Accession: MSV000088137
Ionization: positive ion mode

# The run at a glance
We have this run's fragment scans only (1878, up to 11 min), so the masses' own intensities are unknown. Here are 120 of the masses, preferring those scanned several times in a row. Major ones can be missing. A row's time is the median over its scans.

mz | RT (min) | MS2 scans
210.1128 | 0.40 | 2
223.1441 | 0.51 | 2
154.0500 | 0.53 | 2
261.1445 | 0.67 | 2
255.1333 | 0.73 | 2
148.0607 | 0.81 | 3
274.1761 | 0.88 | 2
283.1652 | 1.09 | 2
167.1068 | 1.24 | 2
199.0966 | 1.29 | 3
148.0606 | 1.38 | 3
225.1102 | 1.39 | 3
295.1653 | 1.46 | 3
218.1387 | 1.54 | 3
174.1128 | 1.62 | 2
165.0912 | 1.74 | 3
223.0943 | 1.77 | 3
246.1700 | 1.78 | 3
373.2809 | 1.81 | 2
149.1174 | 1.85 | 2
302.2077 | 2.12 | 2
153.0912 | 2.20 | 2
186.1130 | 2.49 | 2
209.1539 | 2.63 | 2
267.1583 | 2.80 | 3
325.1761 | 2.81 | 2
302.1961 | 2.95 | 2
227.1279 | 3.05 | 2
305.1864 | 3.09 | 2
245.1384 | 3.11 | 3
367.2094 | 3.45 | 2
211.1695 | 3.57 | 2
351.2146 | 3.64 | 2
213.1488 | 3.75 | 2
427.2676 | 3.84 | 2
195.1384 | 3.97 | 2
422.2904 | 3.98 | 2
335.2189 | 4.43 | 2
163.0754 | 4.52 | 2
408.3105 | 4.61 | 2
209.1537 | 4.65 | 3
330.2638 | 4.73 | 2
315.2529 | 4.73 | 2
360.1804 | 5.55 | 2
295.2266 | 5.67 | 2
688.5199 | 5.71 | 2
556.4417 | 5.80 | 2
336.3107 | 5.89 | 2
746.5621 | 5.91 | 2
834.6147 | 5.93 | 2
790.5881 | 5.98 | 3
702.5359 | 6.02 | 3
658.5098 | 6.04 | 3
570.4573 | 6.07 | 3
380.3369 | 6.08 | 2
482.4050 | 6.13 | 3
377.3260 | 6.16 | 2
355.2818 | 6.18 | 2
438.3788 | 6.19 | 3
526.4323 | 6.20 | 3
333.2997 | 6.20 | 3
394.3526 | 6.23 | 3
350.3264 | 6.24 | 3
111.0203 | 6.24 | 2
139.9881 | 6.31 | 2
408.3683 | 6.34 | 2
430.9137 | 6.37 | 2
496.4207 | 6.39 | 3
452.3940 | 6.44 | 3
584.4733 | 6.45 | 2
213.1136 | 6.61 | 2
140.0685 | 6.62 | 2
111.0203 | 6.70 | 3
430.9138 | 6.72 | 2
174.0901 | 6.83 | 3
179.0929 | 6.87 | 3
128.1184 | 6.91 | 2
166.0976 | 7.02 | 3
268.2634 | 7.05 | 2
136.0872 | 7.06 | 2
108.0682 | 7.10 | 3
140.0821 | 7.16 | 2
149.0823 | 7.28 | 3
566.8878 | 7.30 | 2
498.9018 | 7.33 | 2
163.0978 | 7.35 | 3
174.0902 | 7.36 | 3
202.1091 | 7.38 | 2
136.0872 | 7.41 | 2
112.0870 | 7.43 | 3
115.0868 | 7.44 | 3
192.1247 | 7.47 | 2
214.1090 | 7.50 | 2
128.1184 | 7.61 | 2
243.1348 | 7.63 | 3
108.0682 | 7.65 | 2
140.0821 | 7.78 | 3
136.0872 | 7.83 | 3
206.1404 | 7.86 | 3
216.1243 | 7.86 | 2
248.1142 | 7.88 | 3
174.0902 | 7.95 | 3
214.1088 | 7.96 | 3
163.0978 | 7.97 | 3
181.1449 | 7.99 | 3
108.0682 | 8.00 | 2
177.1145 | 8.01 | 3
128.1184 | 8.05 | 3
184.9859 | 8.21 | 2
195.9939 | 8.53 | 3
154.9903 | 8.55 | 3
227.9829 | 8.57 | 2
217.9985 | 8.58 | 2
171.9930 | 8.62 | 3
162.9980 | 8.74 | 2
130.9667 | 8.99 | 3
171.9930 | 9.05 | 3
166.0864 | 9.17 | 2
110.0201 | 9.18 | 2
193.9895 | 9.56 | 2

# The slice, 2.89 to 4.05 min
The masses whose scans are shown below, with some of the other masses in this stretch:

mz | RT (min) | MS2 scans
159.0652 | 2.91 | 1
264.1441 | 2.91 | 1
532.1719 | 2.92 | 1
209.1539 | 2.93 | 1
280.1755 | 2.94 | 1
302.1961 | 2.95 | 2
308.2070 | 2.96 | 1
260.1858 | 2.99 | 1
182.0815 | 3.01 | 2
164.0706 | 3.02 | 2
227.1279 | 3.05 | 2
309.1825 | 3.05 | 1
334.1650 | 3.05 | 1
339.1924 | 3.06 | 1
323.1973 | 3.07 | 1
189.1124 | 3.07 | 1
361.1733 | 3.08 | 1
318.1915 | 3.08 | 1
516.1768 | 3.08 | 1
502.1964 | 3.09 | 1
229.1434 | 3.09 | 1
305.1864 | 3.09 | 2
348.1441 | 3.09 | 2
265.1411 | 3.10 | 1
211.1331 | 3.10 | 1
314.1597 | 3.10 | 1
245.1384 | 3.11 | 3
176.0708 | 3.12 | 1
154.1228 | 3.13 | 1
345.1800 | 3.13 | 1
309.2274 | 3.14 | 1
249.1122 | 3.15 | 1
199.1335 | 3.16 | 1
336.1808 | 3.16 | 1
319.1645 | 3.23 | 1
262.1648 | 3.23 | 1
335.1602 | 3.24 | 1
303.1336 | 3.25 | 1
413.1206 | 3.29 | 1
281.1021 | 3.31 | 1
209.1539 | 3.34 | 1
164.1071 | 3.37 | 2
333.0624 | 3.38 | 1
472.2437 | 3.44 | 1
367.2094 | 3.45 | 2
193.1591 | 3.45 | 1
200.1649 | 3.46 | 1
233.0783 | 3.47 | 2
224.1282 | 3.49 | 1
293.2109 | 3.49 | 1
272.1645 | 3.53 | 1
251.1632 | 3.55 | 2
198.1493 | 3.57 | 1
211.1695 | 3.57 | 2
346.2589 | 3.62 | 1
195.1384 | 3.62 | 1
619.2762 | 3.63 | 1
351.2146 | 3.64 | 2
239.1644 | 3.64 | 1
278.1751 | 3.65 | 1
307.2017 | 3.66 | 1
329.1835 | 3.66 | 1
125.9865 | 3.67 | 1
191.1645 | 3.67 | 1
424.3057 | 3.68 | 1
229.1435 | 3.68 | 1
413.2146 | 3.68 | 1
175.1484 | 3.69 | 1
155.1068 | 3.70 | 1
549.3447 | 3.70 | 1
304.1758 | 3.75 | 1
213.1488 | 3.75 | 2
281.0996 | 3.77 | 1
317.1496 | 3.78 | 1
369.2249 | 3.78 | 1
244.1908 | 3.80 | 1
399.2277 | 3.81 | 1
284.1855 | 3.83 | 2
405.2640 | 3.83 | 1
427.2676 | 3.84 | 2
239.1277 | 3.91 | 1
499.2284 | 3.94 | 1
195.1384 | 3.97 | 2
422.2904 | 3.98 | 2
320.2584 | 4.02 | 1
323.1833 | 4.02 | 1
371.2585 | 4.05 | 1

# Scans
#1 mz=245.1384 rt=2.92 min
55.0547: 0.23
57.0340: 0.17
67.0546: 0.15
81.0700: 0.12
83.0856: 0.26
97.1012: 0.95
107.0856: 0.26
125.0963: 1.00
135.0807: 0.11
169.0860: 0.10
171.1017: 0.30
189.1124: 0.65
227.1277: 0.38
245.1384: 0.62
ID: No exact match. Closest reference: Azelaic acid, O=C(O)CCCCCCCC(=O)O ([M+H]+ 189.1121), shifted by +56.0262 (+C3H4O). Ion C12H21O5+, neutral C12H20O5. The formula is firmer than the structure.
Annotated peaks: 55.0547 C4H7+ | 67.0546 C5H7+ | 81.0700 C6H9+ | 83.0856 C6H11+ | 97.1012 C7H13+ | 107.0856 C8H11+ | 125.0963 C8H13O+ | 135.0807 C9H11O+ | 171.1017 C9H15O3+ (loss of C3H6O2) | 189.1124 C9H17O4+ (loss of C3H4O) | 227.1277 C12H19O4+ (loss of H2O) | 245.1384 C12H21O5+ (precursor)

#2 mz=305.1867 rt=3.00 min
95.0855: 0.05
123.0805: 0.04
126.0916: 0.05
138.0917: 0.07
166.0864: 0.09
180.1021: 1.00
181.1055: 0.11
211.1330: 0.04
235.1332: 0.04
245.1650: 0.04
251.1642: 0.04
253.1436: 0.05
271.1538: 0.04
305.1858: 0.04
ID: Best ion formula, uncertain: C17H25N2O3+. A better scan would help confirm this. Confidence 0.84.
Annotated peaks: 95.0855 C7H11+ | 123.0805 C8H11O+ | 126.0916 C7H12NO+ | 138.0917 C8H12NO+ | 166.0864 C9H12NO2+ | 180.1021 C10H14NO2+ | 211.1330 C12H19O3+ (loss of C5H6N2) | 245.1650 C15H21N2O+ (loss of C2H4O2) | 305.1858 C17H25N2O3+ (precursor)

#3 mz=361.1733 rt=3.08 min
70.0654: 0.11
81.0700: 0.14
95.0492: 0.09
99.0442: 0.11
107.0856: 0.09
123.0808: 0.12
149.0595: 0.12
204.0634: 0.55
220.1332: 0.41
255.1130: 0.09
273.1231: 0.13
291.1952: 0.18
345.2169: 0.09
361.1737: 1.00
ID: Fragments with one fitting formula: 123.0808 C8H11O+, 107.0856 C8H11+, 99.0442 C5H7O2+, 95.0492 C6H7O+, 81.0700 C6H9+, 70.0654 C4H8N+.

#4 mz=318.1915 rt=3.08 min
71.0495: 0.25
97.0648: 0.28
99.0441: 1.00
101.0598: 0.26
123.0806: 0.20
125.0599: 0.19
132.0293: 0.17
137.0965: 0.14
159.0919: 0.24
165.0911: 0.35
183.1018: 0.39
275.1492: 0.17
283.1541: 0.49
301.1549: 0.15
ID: Likely formula C15H24O6 ([M+NH4]+, ion C15H28NO6+). Confidence 0.91.
Annotated peaks: 71.0495 C4H7O+ | 97.0648 C6H9O+ | 99.0441 C5H7O2+ | 101.0598 C5H9O2+ | 123.0806 C8H11O+ | 125.0599 C7H9O2+ | 137.0965 C9H13O+ | 165.0911 C10H13O2+ | 183.1018 C10H15O3+ | 275.1492 C13H23O6+ (loss of C2H5N) | 283.1541 C15H23O5+ (loss of H2O + NH3)

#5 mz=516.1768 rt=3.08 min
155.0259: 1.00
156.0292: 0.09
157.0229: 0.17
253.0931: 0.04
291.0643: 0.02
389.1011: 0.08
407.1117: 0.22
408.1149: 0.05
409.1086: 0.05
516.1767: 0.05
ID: Likely formula C23H26ClN7O5 ([M+H]+, ion C23H27ClN7O5+). Confidence 0.71.
Annotated peaks: 155.0259 C8H8ClO+ | 253.0931 C10H13N4O4+ | 389.1011 C18H18ClN4O4+ | 407.1117 C18H20ClN4O5+ | 516.1767 C23H27ClN7O5+ (precursor)
Ranked candidates for C23H26ClN7O5 [M+H]+: 0.39 COc1ccc(CNc2nc(NC(CO)CCC(=O)O)ncc2C(=O)NCc2ncccn2)cc1Cl | 0.61 none of these

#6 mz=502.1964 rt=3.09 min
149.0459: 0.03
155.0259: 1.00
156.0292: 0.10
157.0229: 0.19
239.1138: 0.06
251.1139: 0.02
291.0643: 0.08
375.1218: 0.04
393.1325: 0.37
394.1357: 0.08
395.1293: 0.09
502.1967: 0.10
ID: Best ion formula, uncertain: C23H29ClN7O4+. Confidence 0.68.
Annotated peaks: 155.0259 C8H8ClO+ | 239.1138 C10H15N4O3+ | 291.0643 C13H12ClN4O2+ | 393.1325 C18H22ClN4O4+ | 502.1967 C23H29ClN7O4+ (precursor)

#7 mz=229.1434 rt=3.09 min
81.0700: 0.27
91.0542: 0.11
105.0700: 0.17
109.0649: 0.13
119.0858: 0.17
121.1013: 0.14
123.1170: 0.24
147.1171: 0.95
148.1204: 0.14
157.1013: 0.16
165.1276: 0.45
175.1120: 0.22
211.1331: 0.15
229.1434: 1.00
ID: Level 3: C12H20O4 | [M+H]+ | FA 12:2;O2 or isomer. The places of the oxygens and of any double bond are not determined. (fatty acid).
Annotated peaks: 81.0700 C6H9+ | 91.0542 C7H7+ | 105.0700 C8H9+ | 109.0649 C7H9O+ | 119.0858 C9H11+ | 121.1013 C9H13+ | 123.1170 C9H15+ | 147.1171 C11H15+ | 157.1013 C12H13+ | 165.1276 C11H17O+ (loss of CH2O2 + H2O) | 175.1120 C12H15O+ (loss of 3 H2O) | 229.1434 C12H21O4+ (precursor)

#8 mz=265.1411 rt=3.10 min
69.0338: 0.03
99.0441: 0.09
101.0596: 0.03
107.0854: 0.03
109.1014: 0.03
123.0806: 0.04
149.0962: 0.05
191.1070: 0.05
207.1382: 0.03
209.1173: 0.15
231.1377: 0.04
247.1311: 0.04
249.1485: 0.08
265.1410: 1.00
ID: Likely formula C13H22O4 ([M+Na]+, ion C13H22NaO4+). This ion alone may not settle the call. Confidence 0.77.
Annotated peaks: 69.0338 C4H5O+ | 99.0441 C5H7O2+ | 101.0596 C5H9O2+ | 107.0854 C8H11+ | 109.1014 C8H13+ | 123.0806 C8H11O+ | 149.0962 C10H13O+ | 191.1070 C12H15O2+ | 207.1382 C13H19O2+ | 209.1173 C12H17O3+ | 247.1311 C13H20NaO3+ (loss of H2O) | 265.1410 C13H22NaO4+ (precursor)

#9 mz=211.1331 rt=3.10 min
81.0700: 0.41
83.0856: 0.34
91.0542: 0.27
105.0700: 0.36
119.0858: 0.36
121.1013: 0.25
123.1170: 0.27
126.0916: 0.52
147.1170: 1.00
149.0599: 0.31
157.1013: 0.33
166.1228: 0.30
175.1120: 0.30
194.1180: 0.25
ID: Appears at about the same time as scan 7, and together they fit one molecule, C12H20O4, as [M+H]+ there and [M+H-H2O]+ here. That would make the ion C12H19O3+.
Annotated peaks: 81.0700 C6H9+ | 83.0856 C6H11+ | 91.0542 C7H7+ | 105.0700 C8H9+ | 119.0858 C9H11+ (loss of C3H8O3) | 121.1013 C9H13+ (loss of C3H6O3) | 123.1170 C9H15+ (loss of C3H4O3) | 147.1170 C11H15+ (loss of CH2O2 + H2O) | 149.0599 C9H9O2+ | 157.1013 C12H13+ (loss of 3 H2O) | 175.1120 C12H15O+ (loss of 2 H2O)

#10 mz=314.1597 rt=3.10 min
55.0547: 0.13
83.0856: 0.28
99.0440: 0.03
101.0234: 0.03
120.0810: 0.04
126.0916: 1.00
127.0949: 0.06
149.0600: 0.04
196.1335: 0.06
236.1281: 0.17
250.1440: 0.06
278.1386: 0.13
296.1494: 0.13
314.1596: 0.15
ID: Composition C15H24NO6+; not identified further. Confidence 0.97. Class: Carboxylic acids and derivatives.
Annotated peaks: 55.0547 C4H7+ | 83.0856 C6H11+ | 120.0810 C8H10N+ | 126.0916 C7H12NO+ | 149.0600 C9H9O2+ | 196.1335 C11H18NO2+ | 236.1281 C13H18NO3+ (loss of C2H6O3) | 250.1440 C14H20NO3+ (loss of CH2O2 + H2O) | 278.1386 C15H20NO4+ (loss of 2 H2O) | 296.1494 C15H22NO5+ (loss of H2O) | 314.1596 C15H24NO6+ (precursor)

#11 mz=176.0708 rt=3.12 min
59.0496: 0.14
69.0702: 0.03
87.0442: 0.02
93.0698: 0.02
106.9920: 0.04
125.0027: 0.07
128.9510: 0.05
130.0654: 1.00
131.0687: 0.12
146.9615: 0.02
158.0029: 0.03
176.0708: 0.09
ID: Likely Indole-3-acetic acid, O=C(O)Cc1c[nH]c2ccccc12 (C10H9NO2, [M+H]+). Confidence 0.79. Class: Indoles and derivatives.
Annotated peaks: 130.0654 C9H8N+ indolylmethyl (quinolinium) | 176.0708 C10H10NO2+ (precursor)
Ranked candidates for C10H9NO2 [M+H]+: 0.79 Indole-3-acetic acid, O=C(O)Cc1c[nH]c2ccccc12 | 0.21 none of these

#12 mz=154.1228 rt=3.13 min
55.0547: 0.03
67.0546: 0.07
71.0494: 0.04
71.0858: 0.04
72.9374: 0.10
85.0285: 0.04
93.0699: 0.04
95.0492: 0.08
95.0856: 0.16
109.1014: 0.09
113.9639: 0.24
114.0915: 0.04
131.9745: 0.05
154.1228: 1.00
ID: Best ion formula, uncertain: C9H16NO+. Confidence 0.59.
Annotated peaks: 55.0547 C4H7+ (loss of C5H9NO) | 67.0546 C5H7+ (loss of C4H9NO) | 71.0494 C4H7O+ (loss of C5H9N) | 71.0858 C5H11+ (loss of C4H5NO) | 93.0699 C7H9+ (loss of C2H7NO) | 95.0492 C6H7O+ (loss of C3H9N) | 95.0856 C7H11+ (loss of C2H5NO) | 109.1014 C8H13+ (loss of CH3NO) | 114.0915 C6H12NO+ (loss of C3H4) | 154.1228 C9H16NO+ (precursor)

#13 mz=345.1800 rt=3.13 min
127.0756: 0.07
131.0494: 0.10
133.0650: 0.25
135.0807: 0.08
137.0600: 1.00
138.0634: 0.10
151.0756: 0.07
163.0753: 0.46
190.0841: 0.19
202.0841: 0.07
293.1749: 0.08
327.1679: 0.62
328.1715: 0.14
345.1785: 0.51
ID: Fragments with one fitting formula: 137.0600 C8H9O2+, 135.0807 C9H11O+, 127.0756 C7H11O2+.

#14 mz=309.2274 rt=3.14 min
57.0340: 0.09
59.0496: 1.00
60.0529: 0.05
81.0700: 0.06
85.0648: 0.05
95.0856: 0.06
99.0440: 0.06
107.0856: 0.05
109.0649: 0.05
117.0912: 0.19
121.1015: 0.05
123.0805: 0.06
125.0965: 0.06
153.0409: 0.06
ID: Likely formula C15H32O6 ([M+H]+, ion C15H33O6+). Confidence 0.99. Class: Organooxygen compounds.
Annotated peaks: 57.0340 C3H5O+ | 59.0496 C3H7O+ | 81.0700 C6H9+ | 85.0648 C5H9O+ | 95.0856 C7H11+ | 99.0440 C5H7O2+ | 107.0856 C8H11+ | 109.0649 C7H9O+ | 117.0912 C6H13O2+ | 121.1015 C9H13+ | 123.0805 C8H11O+ | 125.0965 C8H13O+
Ranked candidates for C15H32O6 [M+H]+: 0.18 PPG (5), CC(O)COC(C)COC(C)COC(C)COC(C)CO | 0.03 OCCCOCCCOCCCOCCCOCCCO | 0.03 CC(O)COCC(C)OC(C)COCC(C)OC(C)CO | 0.76 none of these

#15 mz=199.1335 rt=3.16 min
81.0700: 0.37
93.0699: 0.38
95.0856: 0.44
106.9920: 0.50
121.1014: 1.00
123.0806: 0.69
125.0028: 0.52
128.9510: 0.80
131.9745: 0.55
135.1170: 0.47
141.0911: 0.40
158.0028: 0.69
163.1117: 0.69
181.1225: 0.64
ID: Composition C11H19O3+; not identified further. Confidence 0.93.
Annotated peaks: 81.0700 C6H9+ | 93.0699 C7H9+ | 95.0856 C7H11+ | 121.1014 C9H13+ (loss of C2H6O3) | 123.0806 C8H11O+ (loss of C3H8O2) | 135.1170 C10H15+ (loss of CH2O2 + H2O) | 141.0911 C8H13O2+ (loss of C3H6O) | 163.1117 C11H15O+ (loss of 2 H2O) | 181.1225 C11H17O2+ (loss of H2O)

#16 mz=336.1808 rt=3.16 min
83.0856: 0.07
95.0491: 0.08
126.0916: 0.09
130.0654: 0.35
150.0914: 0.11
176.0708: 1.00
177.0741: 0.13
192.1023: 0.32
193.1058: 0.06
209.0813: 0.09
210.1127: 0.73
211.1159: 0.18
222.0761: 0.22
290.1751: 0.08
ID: Likely formula C18H25NO5 ([M+H]+, ion C18H26NO5+). Confidence 0.91. Class: Carboxylic acids and derivatives.
Annotated peaks: 83.0856 C6H11+ | 95.0491 C6H7O+ | 126.0916 C7H12NO+ | 130.0654 C9H8N+ | 150.0914 C9H12NO+ | 176.0708 C10H10NO2+ | 192.1023 C11H14NO2+ | 209.0813 C11H13O4+ | 210.1127 C11H16NO3+ | 222.0761 C11H12NO4+ | 290.1751 C17H24NO3+ (loss of CH2O2)
Ranked candidates for C18H25NO5 [M+H]+: 0.17 CCCCCC(=O)CC(NC(Cc1ccccc1)C(=O)O)C(=O)O (in silico) | 0.83 none of these

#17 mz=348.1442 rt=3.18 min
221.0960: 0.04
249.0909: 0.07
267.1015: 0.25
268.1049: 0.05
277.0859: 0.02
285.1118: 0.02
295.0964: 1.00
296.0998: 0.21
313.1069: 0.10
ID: Composition C18H22NO6+; not identified further. Confidence 0.99.
Annotated peaks: 249.0909 C17H13O2+ | 267.1015 C17H15O3+ | 295.0964 C18H15O4+ (loss of 2 H2O + NH3) | 313.1069 C18H17O5+ (loss of H2O + NH3)

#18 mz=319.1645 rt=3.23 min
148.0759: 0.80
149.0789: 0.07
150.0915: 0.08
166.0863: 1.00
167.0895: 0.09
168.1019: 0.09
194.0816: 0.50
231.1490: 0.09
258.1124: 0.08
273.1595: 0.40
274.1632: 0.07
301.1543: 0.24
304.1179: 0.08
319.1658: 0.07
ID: Likely formula C17H22N2O4 ([M+H]+, ion C17H23N2O4+). Confidence 0.92.
Annotated peaks: 148.0759 C9H10NO+ | 150.0915 C9H12NO+ | 166.0863 C9H12NO2+ | 168.1019 C9H14NO2+ | 194.0816 C10H12NO3+ | 231.1490 C14H19N2O+ (loss of C3H4O3) | 258.1124 C15H16NO3+ (loss of C2H7NO) | 273.1595 C16H21N2O2+ (loss of CH2O2) | 301.1543 C17H21N2O3+ (loss of H2O) | 319.1658 C17H23N2O4+ (precursor)

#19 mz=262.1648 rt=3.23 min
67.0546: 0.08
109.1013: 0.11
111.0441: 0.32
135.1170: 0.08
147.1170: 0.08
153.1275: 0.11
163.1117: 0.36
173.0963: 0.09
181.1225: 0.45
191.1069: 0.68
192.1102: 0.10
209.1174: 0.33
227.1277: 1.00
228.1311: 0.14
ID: Likely formula C12H20O5 ([M+NH4]+, ion C12H24NO5+). Confidence 0.99.
Annotated peaks: 67.0546 C5H7+ | 109.1013 C8H13+ | 111.0441 C6H7O2+ | 135.1170 C10H15+ | 147.1170 C11H15+ | 153.1275 C10H17O+ | 163.1117 C11H15O+ | 173.0963 C12H13O+ | 181.1225 C11H17O2+ | 191.1069 C12H15O2+ | 209.1174 C12H17O3+ (loss of 2 H2O + NH3) | 227.1277 C12H19O4+ (loss of H2O + NH3)

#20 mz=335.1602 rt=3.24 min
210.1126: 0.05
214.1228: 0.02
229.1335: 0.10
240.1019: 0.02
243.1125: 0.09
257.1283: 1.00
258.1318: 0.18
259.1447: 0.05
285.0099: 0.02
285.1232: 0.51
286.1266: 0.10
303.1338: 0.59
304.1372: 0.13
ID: Likely formula C17H22N2O5 ([M+H]+, ion C17H23N2O5+). Confidence 0.99.
Annotated peaks: 210.1126 C11H16NO3+ | 229.1335 C14H17N2O+ | 243.1125 C14H15N2O2+ (loss of C3H8O3) | 257.1283 C15H17N2O2+ (loss of C2H6O3) | 259.1447 C15H19N2O2+ (loss of C2H4O3) | 285.1232 C16H17N2O3+ | 303.1338 C16H19N2O4+ (loss of CH4O)

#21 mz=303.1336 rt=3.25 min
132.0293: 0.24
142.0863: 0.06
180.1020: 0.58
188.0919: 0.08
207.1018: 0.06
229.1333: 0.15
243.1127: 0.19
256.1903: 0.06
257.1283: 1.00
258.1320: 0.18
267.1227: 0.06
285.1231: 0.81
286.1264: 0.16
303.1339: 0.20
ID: Composition C16H19N2O4+; not identified further. Confidence 1.00.
Annotated peaks: 132.0293 C4H6NO4+ | 142.0863 C7H12NO2+ | 180.1020 C10H14NO2+ | 188.0919 C8H14NO4+ | 207.1018 C12H15O3+ (loss of C4H4N2O) | 229.1333 C14H17N2O+ (loss of C2H2O3) | 243.1127 C14H15N2O2+ (loss of C2H4O2) | 257.1283 C15H17N2O2+ (loss of CH2O2) | 285.1231 C16H17N2O3+ (loss of H2O) | 303.1339 C16H19N2O4+ (precursor)

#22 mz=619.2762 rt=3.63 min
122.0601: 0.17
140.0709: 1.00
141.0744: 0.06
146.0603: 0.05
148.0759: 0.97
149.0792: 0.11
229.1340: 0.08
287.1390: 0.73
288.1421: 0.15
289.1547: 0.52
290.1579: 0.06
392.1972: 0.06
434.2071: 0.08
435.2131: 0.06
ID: Likely formula C33H38N4O8 ([M+H]+, ion C33H39N4O8+). Confidence 0.91. Class: Tetrapyrroles and derivatives.
Annotated peaks: 122.0601 C7H8NO+ | 140.0709 C7H10NO2+ | 146.0603 C9H8NO+ | 148.0759 C9H10NO+ | 229.1340 C14H17N2O+ | 287.1390 C16H19N2O3+ | 289.1547 C16H21N2O3+ | 392.1972 C23H26N3O3+ | 434.2071 C25H28N3O4+ | 435.2131 C22H31N2O7+
Ranked candidates for C33H38N4O8 [M+H]+: 0.19 C=CC1=C(C)C(Cc2[nH]c(C3c4[nH]c(CC5NC(=O)C(C)=C5CCO)c(C)c4C(=O)C3C(=O)O)c(CCC(=O)O)c2C)NC1=O (in silico) | 0.81 none of these

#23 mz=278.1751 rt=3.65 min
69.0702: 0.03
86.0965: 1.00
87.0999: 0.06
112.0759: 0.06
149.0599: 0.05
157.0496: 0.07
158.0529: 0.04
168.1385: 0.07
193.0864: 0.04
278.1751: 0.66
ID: Likely O=C(CCCCc1ccc(O)c(O)c1)N1CCCCC1 (C16H23NO3, [M+H]+). Confidence 0.80. Class: Piperidines.
Annotated peaks: 86.0965 C5H12N+ from *N1CCCCC1 | 112.0759 C6H10NO+ from *C(=O)N1CCCCC1 | 149.0599 C9H9O2+ | 168.1385 C10H18NO+ from *CCCCC(=O)N1CCCCC1 | 193.0864 C11H13O3+ from *C(=O)CCCCc1ccc(O)c(O)c1 | 278.1751 C16H24NO3+ (precursor)
Ranked candidates for C16H23NO3 [M+H]+: 0.80 O=C(CCCCc1ccc(O)c(O)c1)N1CCCCC1 | 0.20 none of these

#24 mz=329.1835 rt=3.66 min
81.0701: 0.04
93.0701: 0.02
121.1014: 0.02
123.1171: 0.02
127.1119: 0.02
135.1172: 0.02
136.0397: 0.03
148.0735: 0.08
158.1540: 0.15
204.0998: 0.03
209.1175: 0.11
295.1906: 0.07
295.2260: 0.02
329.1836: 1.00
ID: Best ion formula, uncertain: C17H26N2NaO3+. A better scan would help confirm this. Confidence 0.71.
Annotated peaks: 81.0701 C6H9+ | 93.0701 C7H9+ | 121.1014 C9H13+ | 123.1171 C9H15+ | 127.1119 C8H15O+ | 135.1172 C10H15+ | 136.0397 C7H6NO2+ | 148.0735 C7H11NNaO+ | 158.1540 C9H20NO+ | 204.0998 C10H15NNaO2+ | 209.1175 C12H17O3+ | 329.1836 C17H26N2NaO3+ (precursor)

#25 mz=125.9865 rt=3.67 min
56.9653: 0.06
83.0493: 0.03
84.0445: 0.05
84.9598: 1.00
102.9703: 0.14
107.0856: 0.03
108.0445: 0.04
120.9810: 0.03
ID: Probably not a sample metabolite as such: calcium adduct ion, CaC3H4NO2+. Confidence 0.65.

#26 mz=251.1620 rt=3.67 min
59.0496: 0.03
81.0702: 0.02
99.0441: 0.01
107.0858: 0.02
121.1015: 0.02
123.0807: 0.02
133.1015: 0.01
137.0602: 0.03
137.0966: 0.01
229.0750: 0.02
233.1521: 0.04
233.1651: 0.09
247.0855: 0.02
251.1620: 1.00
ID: Best ion formula, uncertain: C13H24NaO3+. A better scan would help confirm this. Confidence 0.73.
Annotated peaks: 59.0496 C3H7O+ | 81.0702 C6H9+ | 99.0441 C5H7O2+ | 107.0858 C8H11+ | 121.1015 C9H13+ | 123.0807 C8H11O+ | 133.1015 C10H13+ | 137.0966 C9H13O+ | 233.1521 C13H22NaO2+ (loss of H2O) | 251.1620 C13H24NaO3+ (precursor)

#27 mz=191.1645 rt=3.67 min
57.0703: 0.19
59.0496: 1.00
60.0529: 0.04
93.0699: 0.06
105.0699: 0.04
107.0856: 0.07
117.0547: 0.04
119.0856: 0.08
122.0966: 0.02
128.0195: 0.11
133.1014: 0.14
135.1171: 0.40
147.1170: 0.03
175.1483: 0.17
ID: Likely formula C10H22O3 ([M+H]+, ion C10H23O3+). Confidence 0.86. Class: Organooxygen compounds.
Annotated peaks: 57.0703 C4H9+ | 59.0496 C3H7O+ | 93.0699 C7H9+ | 107.0856 C8H11+
Ranked candidates for C10H22O3 [M+H]+: 0.17 1-(1-butoxypropan-2-yloxy)propan-2-ol, CCCCOCC(C)OCC(C)O | 0.83 none of these

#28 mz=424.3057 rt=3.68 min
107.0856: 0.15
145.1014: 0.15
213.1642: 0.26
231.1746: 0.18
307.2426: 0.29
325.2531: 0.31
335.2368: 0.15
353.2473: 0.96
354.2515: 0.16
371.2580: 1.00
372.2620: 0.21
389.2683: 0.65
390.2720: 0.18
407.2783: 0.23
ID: [M+NH4]+ of C24H38O5; probably 3-alpha-7-beta-12-keto, CC(CCC(=O)O)C1CCC2C3C(O)CC4CC(O)CCC4(C)C3CC(=O)C12C or a near isomer. Confidence 0.82. Class: Steroids and steroid derivatives.
Annotated peaks: 107.0856 C8H11+ | 145.1014 C11H13+ | 213.1642 C16H21+ | 231.1746 C16H23O+ | 307.2426 C23H31+ | 325.2531 C23H33O+ | 335.2368 C24H31O+ | 353.2473 C24H33O2+ | 371.2580 C24H35O3+ (loss of 2 H2O + NH3) | 389.2683 C24H37O4+ (loss of H2O + NH3) | 407.2783 C24H39O5+ (loss of NH3)
Ranked candidates for C24H38O5 [M+NH4]+: 0.45 3-alpha-7-beta-12-keto, CC(CCC(=O)O)C1CCC2C3C(O)CC4CC(O)CCC4(C)C3CC(=O)C12C | 0.05 CC(CCC(=O)O)C1CCC2C3C(=O)C(O)C4CC(O)CCC4(C)C3CCC12C | 0.04 3alpha,12beta-Dihydroxy-11-oxo-5beta-cholan-24-oic Acid, CC(CCC(=O)O)C1CCC2C3CCC4CC(O)CCC4(C)C3C(=O)C(O)C12C | 0.03 CC(CCC(=O)O)C1CCC2C3OC(=O)CC4CC(O)CCC4(C)C3CCC12C | 0.03 CC(CCC(=O)O)C1CC(=O)C2C3CCC4CC(O)CCC4(C)C3CC(O)C12C | 0.40 none of these

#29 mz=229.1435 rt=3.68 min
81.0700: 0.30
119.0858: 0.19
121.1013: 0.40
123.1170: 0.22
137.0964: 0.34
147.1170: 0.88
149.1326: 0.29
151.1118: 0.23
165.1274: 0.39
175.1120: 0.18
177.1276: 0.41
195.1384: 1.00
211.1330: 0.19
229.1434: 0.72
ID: Composition C12H21O4+; not identified further. Confidence 1.00.
Annotated peaks: 81.0700 C6H9+ | 119.0858 C9H11+ | 121.1013 C9H13+ | 123.1170 C9H15+ | 137.0964 C9H13O+ (loss of C3H8O3) | 147.1170 C11H15+ | 149.1326 C11H17+ (loss of CH4O4) | 151.1118 C10H15O+ (loss of C2H6O3) | 165.1274 C11H17O+ (loss of CH2O2 + H2O) | 175.1120 C12H15O+ (loss of 3 H2O) | 211.1330 C12H19O3+ (loss of H2O) | 229.1434 C12H21O4+ (precursor)

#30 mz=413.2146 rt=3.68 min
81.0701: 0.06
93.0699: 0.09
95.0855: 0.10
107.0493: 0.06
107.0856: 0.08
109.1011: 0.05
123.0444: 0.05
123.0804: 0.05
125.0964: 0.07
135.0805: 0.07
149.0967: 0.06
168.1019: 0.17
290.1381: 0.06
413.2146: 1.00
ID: Fragments with one fitting formula: 149.0967 C10H13O+, 135.0805 C9H11O+, 125.0964 C8H13O+, 123.0804 C8H11O+, 123.0444 C7H7O2+, 109.1011 C8H13+, 107.0856 C8H11+, 107.0493 C7H7O+, 95.0855 C7H11+, 93.0699 C7H9+, 81.0701 C6H9+.

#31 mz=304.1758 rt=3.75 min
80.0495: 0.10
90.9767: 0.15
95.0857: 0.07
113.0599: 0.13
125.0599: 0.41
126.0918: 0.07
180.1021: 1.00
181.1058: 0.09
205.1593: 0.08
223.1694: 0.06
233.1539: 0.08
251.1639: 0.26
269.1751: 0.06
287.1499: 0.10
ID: Best ion formula, uncertain: C14H26NO6+. This ion alone may not settle the call. Much of the strong signal is not assigned to this ion.

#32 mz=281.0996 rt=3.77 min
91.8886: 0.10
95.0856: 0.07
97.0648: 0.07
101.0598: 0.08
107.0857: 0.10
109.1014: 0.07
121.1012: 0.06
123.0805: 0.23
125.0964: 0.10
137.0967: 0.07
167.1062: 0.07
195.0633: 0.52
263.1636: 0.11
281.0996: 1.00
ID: Best ion formula, uncertain: C12H18NaO6+. Confidence 0.74.
Annotated peaks: 95.0856 C7H11+ | 97.0648 C6H9O+ | 101.0598 C5H9O2+ | 107.0857 C8H11+ | 109.1014 C8H13+ | 121.1012 C9H13+ | 123.0805 C8H11O+ | 125.0964 C8H13O+ | 137.0967 C9H13O+ | 167.1062 C10H15O2+ | 195.0633 C8H12NaO4+ (loss of C4H6O2) | 281.0996 C12H18NaO6+ (precursor)

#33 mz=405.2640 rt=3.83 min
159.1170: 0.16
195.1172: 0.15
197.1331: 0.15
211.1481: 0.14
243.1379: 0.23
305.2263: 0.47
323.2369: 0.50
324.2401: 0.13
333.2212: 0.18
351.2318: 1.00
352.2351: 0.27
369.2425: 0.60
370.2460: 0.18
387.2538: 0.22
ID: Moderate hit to 3a-7,12-diketo-cholanic-acid, CC(CCC(=O)O)C1CCC2C3C(=O)CC4CC(O)CCC4(C)C3CC(=O)C12C; C24H36O5 as [M+H]+. The formula is firmer than the structure. Class: Lipids and lipid-like molecules > Steroids and steroid derivatives.
Annotated peaks: 159.1170 C12H15+ | 195.1172 C15H15+ | 197.1331 C15H17+ | 211.1481 C16H19+ | 243.1379 C16H19O2+ | 305.2263 C23H29+ | 323.2369 C23H31O+ | 333.2212 C24H29O+ | 351.2318 C24H31O2+ (loss of 3 H2O) | 369.2425 C24H33O3+ (loss of 2 H2O) | 387.2538 C24H35O4+ (loss of H2O)

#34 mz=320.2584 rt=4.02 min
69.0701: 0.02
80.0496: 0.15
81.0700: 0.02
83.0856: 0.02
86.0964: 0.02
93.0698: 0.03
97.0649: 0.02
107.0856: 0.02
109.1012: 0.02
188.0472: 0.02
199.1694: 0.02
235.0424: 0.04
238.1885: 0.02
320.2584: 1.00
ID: Composition C20H34NO2+; not identified further. Confidence 0.99.
Annotated peaks: 69.0701 C5H9+ | 80.0496 C5H6N+ | 81.0700 C6H9+ | 83.0856 C6H11+ | 86.0964 C5H12N+ | 93.0698 C7H9+ | 97.0649 C6H9O+ | 107.0856 C8H11+ | 109.1012 C8H13+ | 199.1694 C12H23O2+ | 320.2584 C20H34NO2+ (precursor)
Ranked candidates for C20H34NO2 [M]+: 0.40 15-pyridin-1-ium-1-ylpentadecanoic acid, O=C(O)CCCCCCCCCCCCCC[n+]1ccccc1 | 0.60 none of these

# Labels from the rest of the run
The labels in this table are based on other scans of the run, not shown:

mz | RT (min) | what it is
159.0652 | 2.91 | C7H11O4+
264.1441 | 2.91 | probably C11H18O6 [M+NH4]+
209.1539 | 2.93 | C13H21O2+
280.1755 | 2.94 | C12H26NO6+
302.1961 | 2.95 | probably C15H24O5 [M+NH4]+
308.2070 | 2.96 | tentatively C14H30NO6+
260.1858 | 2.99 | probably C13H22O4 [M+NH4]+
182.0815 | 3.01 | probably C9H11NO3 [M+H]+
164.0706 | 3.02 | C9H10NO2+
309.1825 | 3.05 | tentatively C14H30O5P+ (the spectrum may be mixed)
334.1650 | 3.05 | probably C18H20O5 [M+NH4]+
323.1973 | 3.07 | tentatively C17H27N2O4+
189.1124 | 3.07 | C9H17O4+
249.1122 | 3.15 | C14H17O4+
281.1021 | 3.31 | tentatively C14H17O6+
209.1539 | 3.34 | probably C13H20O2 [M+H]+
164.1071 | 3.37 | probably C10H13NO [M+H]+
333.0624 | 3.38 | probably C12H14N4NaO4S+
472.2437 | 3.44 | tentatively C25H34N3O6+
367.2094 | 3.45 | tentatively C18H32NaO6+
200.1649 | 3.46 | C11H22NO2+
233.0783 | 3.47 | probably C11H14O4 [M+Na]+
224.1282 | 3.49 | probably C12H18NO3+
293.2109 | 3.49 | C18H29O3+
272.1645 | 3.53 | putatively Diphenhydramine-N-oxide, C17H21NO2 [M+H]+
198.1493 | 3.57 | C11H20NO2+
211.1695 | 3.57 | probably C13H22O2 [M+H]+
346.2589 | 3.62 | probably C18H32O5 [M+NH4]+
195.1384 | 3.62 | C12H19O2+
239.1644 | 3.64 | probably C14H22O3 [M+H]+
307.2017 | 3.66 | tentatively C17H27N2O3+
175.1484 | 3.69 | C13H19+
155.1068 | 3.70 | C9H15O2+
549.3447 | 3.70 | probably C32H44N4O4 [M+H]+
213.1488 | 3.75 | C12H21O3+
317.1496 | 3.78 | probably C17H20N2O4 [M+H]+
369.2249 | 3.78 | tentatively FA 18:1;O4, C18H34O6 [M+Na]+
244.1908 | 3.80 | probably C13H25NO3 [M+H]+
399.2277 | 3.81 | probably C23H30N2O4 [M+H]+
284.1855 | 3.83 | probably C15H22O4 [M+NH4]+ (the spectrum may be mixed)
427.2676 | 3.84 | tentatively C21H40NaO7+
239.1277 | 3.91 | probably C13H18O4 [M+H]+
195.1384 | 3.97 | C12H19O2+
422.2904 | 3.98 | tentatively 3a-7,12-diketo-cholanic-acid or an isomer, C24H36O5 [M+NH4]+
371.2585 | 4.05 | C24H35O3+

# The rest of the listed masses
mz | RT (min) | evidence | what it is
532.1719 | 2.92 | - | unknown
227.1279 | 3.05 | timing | probably [M+H-H2O]+ of the molecule that gives 245.1384 (C12H20O5)
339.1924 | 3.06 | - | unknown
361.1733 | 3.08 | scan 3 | unknown
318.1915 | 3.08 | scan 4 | probably C15H24O6 [M+NH4]+
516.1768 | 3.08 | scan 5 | probably C23H26ClN7O5 [M+H]+
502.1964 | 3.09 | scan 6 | tentatively C23H29ClN7O4+
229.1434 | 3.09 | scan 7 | tentatively FA 12:2;O2 or an isomer, C12H20O4 [M+H]+
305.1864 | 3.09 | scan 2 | tentatively C17H25N2O3+
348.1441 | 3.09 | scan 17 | C18H22NO6+
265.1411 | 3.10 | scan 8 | probably C13H22O4 [M+Na]+
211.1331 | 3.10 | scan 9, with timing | probably [M+H-H2O]+ of the molecule that gives 229.1434 (tentatively FA 12:2;O2 or an isomer)
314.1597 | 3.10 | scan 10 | C15H24NO6+
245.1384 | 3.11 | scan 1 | probably C12H20O5 [M+H]+
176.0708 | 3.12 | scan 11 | likely Indole-3-acetic acid, C10H9NO2 [M+H]+
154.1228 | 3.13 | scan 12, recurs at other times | tentatively C9H16NO+ (perhaps background, or a peak's tail)
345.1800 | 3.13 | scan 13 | unknown
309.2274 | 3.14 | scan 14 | probably C15H32O6 [M+H]+
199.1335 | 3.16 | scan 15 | C11H19O3+
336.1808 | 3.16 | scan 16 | probably C18H25NO5 [M+H]+
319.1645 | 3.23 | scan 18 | probably C17H22N2O4 [M+H]+
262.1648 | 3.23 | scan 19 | probably C12H20O5 [M+NH4]+
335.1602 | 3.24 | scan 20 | probably C17H22N2O5 [M+H]+
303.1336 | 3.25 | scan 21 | C16H19N2O4+
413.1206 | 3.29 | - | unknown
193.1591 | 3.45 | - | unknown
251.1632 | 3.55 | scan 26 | tentatively C13H24NaO3+
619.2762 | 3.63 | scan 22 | probably C33H38N4O8 [M+H]+
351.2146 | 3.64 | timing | probably [M+Na]+ of the molecule that gives 346.2589 (C18H32O5)
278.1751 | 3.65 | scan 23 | likely O=C(CCCCc1ccc(O)c(O)c1)N1CCCCC1, C16H23NO3 [M+H]+
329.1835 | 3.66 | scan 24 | tentatively C17H26N2NaO3+
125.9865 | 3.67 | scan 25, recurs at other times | probably a calcium adduct ion (perhaps background, or a peak's tail)
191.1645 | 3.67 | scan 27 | probably C10H22O3 [M+H]+
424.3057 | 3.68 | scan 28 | likely 3-alpha-7-beta-12-keto or an isomer, C24H38O5 [M+NH4]+
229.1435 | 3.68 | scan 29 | C12H21O4+
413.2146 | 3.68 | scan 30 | unknown
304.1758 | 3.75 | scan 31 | tentatively C14H26NO6+ (the spectrum may be mixed)
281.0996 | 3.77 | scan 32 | tentatively C12H18NaO6+
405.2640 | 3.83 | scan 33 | tentatively 3a-7,12-diketo-cholanic-acid or an isomer, C24H36O5 [M+H]+
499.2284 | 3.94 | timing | probably [2M+Na]+ of the molecule that gives 239.1277 (C13H18O4)
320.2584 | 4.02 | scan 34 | C20H34NO2+
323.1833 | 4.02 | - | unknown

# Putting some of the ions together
- At 3.09 min, 2 masses probably come from one molecule, tentatively FA 12:2;O2 or an isomer (C12H20O4): 229.1434 [M+H]+ and 211.1331 [M+H-H2O]+.
- At 3.11 min, 2 masses probably come from one molecule, C12H20O5: 245.1384 [M+H]+ and 227.1279 [M+H-H2O]+.
- At 3.62 min, 2 masses probably come from one molecule, C18H32O5: 346.2589 [M+NH4]+ and 351.2146 [M+Na]+.
- At 3.91 min, 2 masses probably come from one molecule, C13H18O4: 239.1277 [M+H]+ and 499.2284 [2M+Na]+.